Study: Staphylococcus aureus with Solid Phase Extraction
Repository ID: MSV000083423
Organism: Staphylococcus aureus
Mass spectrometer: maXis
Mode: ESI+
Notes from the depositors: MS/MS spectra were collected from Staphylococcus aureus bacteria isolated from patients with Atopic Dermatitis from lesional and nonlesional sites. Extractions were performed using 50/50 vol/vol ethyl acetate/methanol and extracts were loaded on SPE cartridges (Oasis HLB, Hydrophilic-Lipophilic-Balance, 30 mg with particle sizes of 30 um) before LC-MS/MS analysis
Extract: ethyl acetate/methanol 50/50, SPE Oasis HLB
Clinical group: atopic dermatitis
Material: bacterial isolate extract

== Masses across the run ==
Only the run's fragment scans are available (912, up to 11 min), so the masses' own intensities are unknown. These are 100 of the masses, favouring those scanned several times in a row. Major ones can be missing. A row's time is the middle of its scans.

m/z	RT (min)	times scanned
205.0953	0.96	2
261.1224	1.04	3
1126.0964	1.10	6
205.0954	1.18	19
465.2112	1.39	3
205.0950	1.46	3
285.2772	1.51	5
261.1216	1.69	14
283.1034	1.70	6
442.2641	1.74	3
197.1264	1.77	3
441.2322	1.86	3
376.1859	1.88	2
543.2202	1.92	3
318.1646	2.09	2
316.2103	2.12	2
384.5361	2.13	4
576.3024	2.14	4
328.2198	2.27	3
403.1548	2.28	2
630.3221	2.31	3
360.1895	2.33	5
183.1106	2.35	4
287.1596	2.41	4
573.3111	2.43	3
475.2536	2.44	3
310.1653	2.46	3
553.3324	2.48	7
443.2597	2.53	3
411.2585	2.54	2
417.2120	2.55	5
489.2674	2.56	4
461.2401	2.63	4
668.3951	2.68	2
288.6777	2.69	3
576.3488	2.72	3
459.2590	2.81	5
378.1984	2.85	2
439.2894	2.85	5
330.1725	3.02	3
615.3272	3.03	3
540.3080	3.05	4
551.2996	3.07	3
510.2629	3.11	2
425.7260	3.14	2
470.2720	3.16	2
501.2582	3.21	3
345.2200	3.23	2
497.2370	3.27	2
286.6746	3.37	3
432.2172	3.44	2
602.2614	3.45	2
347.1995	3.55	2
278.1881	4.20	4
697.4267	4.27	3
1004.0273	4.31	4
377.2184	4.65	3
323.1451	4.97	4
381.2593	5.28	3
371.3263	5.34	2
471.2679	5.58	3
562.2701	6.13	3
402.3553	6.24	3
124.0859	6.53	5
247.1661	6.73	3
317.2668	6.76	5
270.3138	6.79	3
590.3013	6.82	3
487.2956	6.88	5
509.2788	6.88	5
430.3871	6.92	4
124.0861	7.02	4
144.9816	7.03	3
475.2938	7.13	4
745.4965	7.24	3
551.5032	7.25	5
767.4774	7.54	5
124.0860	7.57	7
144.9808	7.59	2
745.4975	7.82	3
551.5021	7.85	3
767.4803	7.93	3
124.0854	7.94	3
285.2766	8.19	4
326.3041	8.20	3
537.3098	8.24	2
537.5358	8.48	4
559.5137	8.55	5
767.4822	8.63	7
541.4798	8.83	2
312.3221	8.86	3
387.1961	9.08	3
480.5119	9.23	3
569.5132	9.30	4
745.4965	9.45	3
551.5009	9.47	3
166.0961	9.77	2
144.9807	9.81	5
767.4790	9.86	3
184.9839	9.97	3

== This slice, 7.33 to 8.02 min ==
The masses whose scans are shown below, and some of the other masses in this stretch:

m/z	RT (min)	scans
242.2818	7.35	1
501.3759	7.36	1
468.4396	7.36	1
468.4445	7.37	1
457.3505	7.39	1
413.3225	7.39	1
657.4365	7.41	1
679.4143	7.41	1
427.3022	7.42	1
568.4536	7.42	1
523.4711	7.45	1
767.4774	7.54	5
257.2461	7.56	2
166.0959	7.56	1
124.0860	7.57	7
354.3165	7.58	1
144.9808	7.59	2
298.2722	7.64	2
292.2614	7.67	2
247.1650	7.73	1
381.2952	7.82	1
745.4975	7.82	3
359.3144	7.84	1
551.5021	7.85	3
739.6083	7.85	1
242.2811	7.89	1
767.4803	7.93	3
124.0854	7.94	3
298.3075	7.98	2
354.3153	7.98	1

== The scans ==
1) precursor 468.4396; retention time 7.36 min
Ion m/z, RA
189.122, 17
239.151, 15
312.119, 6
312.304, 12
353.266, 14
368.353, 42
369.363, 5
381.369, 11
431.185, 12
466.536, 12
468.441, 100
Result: The ion is C29H58NO3+. This scan alone may not settle the call.

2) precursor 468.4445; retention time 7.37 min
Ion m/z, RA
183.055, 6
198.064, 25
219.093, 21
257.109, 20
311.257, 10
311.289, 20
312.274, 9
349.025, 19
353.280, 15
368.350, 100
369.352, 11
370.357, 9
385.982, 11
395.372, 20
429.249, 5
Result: The ion is C29H58NO3+. This scan alone may not settle the call.

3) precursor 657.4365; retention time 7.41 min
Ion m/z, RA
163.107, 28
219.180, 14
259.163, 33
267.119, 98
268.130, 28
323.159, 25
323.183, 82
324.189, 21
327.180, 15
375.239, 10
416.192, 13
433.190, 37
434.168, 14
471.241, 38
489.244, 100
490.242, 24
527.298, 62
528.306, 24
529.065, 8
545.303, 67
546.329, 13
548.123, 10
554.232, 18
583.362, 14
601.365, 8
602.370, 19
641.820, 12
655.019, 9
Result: Tentatively CC(C)(C)c1cc(CCC(=O)OCC(CO)(CO)COC(=O)CCc2cc(C(C)(C)C)c(O)c(C(C)(C)C)c2)cc(C(C)(C)C)c1O (C39H60O8, [M+H]+).
Peaks: 601.365 C35H53O8+; 583.362 C35H51O7+; 545.303 C31H45O8+; 527.298 C31H43O7+; 489.244 C27H37O8+; 471.241 C27H35O7+; 375.239 C19H35O7+; 327.180 C17H27O6+; 323.183 C18H27O5+; 267.119 C14H19O5+
Structure candidates for C39H60O8 [M+H]+, most likely first: CC(C)(C)c1cc(CCC(=O)OCC(CO)(CO)COC(=O)CCc2cc(C(C)(C)C)c(O)c(C(C)(C)C)c2)cc(C(C)(C)C)c1O, p=0.55; CC(C)(C)c1cc(CCC(=O)OCC(C)(COC(=O)CCc2cc(C(C)(C)C)c(O)c(C(C)(C)C)c2)C(O)O)cc(C(C)(C)C)c1O, p=0.04; none of these, p=0.41

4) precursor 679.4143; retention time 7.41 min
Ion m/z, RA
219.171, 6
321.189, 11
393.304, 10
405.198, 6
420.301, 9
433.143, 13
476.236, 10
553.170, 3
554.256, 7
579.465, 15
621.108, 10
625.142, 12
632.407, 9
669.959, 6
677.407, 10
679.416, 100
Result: Comes out with scan 3, and the two masses fit one molecule, C39H60O8, as [M+H]+ there and [M+Na]+ here. So this ion is probably C39H60NaO8+.

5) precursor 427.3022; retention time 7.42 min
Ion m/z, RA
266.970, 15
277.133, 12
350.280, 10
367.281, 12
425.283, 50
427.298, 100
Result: Ion formula probably C22H44NaO6+.

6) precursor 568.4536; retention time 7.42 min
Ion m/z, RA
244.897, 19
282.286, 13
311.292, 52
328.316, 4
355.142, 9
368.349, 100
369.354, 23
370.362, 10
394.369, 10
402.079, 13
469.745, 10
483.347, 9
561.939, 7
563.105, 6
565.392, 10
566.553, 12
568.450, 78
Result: C33H62NO6+; most likely C33H61NO6 as [M+H]+. No structure assigned. This scan alone may not settle the call.
Peaks: 568.450 C33H62NO6+ precursor; 394.369 C25H48NO2+; 370.362 C23H48NO2+; 368.349 C23H46NO2+; 311.292 C20H39O2+
Structure candidates for C33H61NO6 [M+H]+, most likely first: CCCCCCCCCCCCCCCCCC(=O)OCCN1C(C)(C)CC(OC(=O)CCC(=O)O)CC1(C)C (in silico), p=0.15; none of these, p=0.85

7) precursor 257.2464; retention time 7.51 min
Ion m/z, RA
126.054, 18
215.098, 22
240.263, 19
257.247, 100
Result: Ion formula probably C16H33O2+.

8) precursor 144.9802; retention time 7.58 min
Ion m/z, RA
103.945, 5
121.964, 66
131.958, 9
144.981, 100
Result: Ion formula probably C2H7ClO3P+. This scan alone may not settle the call.

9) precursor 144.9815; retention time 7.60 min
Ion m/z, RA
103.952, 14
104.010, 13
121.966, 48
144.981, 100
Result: Ion formula probably C2H7ClO3P+.

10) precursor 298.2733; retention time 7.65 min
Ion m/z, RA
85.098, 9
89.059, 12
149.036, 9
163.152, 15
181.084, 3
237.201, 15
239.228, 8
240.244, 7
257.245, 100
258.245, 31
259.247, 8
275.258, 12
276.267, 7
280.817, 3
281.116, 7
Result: Ion formula probably C18H36NO2+.
Peaks: 257.245 C16H33O2+

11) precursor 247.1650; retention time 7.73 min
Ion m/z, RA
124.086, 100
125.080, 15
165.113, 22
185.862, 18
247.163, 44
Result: The ion is C12H19N6+. This scan alone may not settle the call.
Peaks: 247.163 C12H19N6+ precursor; 165.113 C8H13N4+; 125.080 C5H9N4+; 124.086 C6H10N3+

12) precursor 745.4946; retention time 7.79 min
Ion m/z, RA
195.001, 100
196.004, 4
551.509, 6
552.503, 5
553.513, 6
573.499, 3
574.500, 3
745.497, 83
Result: C38H75NaO10P+; most likely C38H75O10P as [M+Na]+. No structure assigned.

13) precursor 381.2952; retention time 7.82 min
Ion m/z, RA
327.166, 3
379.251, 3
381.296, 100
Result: Ion formula probably C21H42NaO4+. Another ion of the same compound would help confirm this.

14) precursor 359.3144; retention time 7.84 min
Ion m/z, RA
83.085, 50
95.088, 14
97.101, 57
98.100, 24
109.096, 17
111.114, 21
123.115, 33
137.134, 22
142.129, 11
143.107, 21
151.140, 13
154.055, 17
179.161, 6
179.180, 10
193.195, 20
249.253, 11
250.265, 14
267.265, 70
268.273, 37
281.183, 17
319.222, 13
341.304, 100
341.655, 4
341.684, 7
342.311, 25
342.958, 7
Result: C21H43O4+; most likely C21H42O4 as [M+H]+. No structure assigned.
Peaks: 341.304 C21H41O3+; 267.265 C18H35O+; 193.195 C14H25+; 179.180 C13H23+; 143.107 C8H15O2+; 123.115 C9H15+; 97.101 C7H13+; 83.085 C6H11+

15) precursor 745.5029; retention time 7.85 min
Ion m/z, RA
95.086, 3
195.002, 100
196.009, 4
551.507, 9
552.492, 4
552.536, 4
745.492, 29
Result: C38H75NaO10P+; most likely C38H75O10P as [M+Na]+. No structure assigned. Class: Glycerophospholipids.
Peaks: 745.492 C38H75NaO10P+ precursor; 551.507 C35H67O4+; 195.002 C3H9NaO6P+

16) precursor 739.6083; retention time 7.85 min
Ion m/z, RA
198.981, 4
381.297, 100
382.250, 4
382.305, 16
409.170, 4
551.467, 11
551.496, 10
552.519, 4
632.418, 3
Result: Comes out with scan 14, and together they fit one molecule, C21H42O4, as [M+H]+ there and [2M+Na]+ here. The ion is then C42H84NaO8+.
Peaks: 551.467 C32H64NaO5+

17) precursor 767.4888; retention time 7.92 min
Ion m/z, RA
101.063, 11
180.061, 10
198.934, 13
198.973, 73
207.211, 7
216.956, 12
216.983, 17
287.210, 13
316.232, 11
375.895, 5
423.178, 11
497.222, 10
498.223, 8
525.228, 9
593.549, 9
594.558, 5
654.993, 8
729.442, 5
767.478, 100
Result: Ion formula probably C40H73NaO10P+. This scan alone may not settle the call.

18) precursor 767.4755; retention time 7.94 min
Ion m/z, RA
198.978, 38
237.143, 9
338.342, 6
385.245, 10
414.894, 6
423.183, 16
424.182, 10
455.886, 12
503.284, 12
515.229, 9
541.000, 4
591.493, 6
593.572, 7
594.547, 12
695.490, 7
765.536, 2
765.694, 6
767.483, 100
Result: Ion formula probably C40H73NaO10P+. This scan alone may not settle the call.

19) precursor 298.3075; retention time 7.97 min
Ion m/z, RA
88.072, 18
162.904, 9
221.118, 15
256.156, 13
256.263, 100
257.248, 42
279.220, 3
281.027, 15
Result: The ion is C19H40NO+. This scan alone may not settle the call.

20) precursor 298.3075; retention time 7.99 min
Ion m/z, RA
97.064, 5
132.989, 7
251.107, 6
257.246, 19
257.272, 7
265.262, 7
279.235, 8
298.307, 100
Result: The ion is C19H40NO+. This scan alone may not settle the call.

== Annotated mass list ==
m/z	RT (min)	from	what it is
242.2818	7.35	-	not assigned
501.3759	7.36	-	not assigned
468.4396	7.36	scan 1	probably C29H58NO3+
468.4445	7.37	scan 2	probably C29H58NO3+
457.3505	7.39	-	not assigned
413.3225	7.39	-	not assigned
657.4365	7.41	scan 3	tentatively CC(C)(C)c1cc(CCC(=O)OCC(CO)(CO)COC(=O)CCc2cc(C(C)(C)C)c(O)c(C(C)(C)C)c2)cc(C(C)(C)C)c1O, C39H60O8 [M+H]+, usually a lab contaminant
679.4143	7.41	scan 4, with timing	probably [M+Na]+ of the molecule that gives 657.4365 (C39H60O8), usually a lab contaminant
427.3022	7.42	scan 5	tentatively C22H44NaO6+
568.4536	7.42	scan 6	probably C33H61NO6 [M+H]+
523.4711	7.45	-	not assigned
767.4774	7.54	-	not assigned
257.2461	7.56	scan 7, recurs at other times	tentatively C16H33O2+ (perhaps background, or a peak's tail)
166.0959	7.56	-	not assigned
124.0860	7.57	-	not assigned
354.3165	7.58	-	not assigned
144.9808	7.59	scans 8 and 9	tentatively C2H7ClO3P+
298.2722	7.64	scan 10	tentatively C18H36NO2+
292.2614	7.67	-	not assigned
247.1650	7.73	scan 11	probably C12H19N6+
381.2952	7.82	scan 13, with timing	probably [M+Na]+ of the molecule that gives 359.3144 (C21H42O4)
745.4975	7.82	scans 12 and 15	probably C38H75O10P [M+Na]+
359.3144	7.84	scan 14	probably C21H42O4 [M+H]+
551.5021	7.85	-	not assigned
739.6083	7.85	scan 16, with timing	probably [2M+Na]+ of the molecule that gives 359.3144 (C21H42O4)
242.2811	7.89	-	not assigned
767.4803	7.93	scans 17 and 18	tentatively C40H73NaO10P+
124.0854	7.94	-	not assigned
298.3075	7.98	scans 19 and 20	probably C19H40NO+
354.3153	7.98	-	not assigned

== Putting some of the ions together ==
- At 7.41 min, 2 masses probably come from one molecule, tentatively CC(C)(C)c1cc(CCC(=O)OCC(CO)(CO)COC(=O)CCc2cc(C(C)(C)C)c(O)c(C(C)(C)C)c2)cc(C(C)(C)C)c1O (C39H60O8), usually a lab contaminant: 657.4365 [M+H]+ and 679.4143 [M+Na]+.
- At 7.84 min, 3 masses probably come from one molecule, C21H42O4: 359.3144 [M+H]+, 381.2952 [M+Na]+ and 739.6083 [2M+Na]+.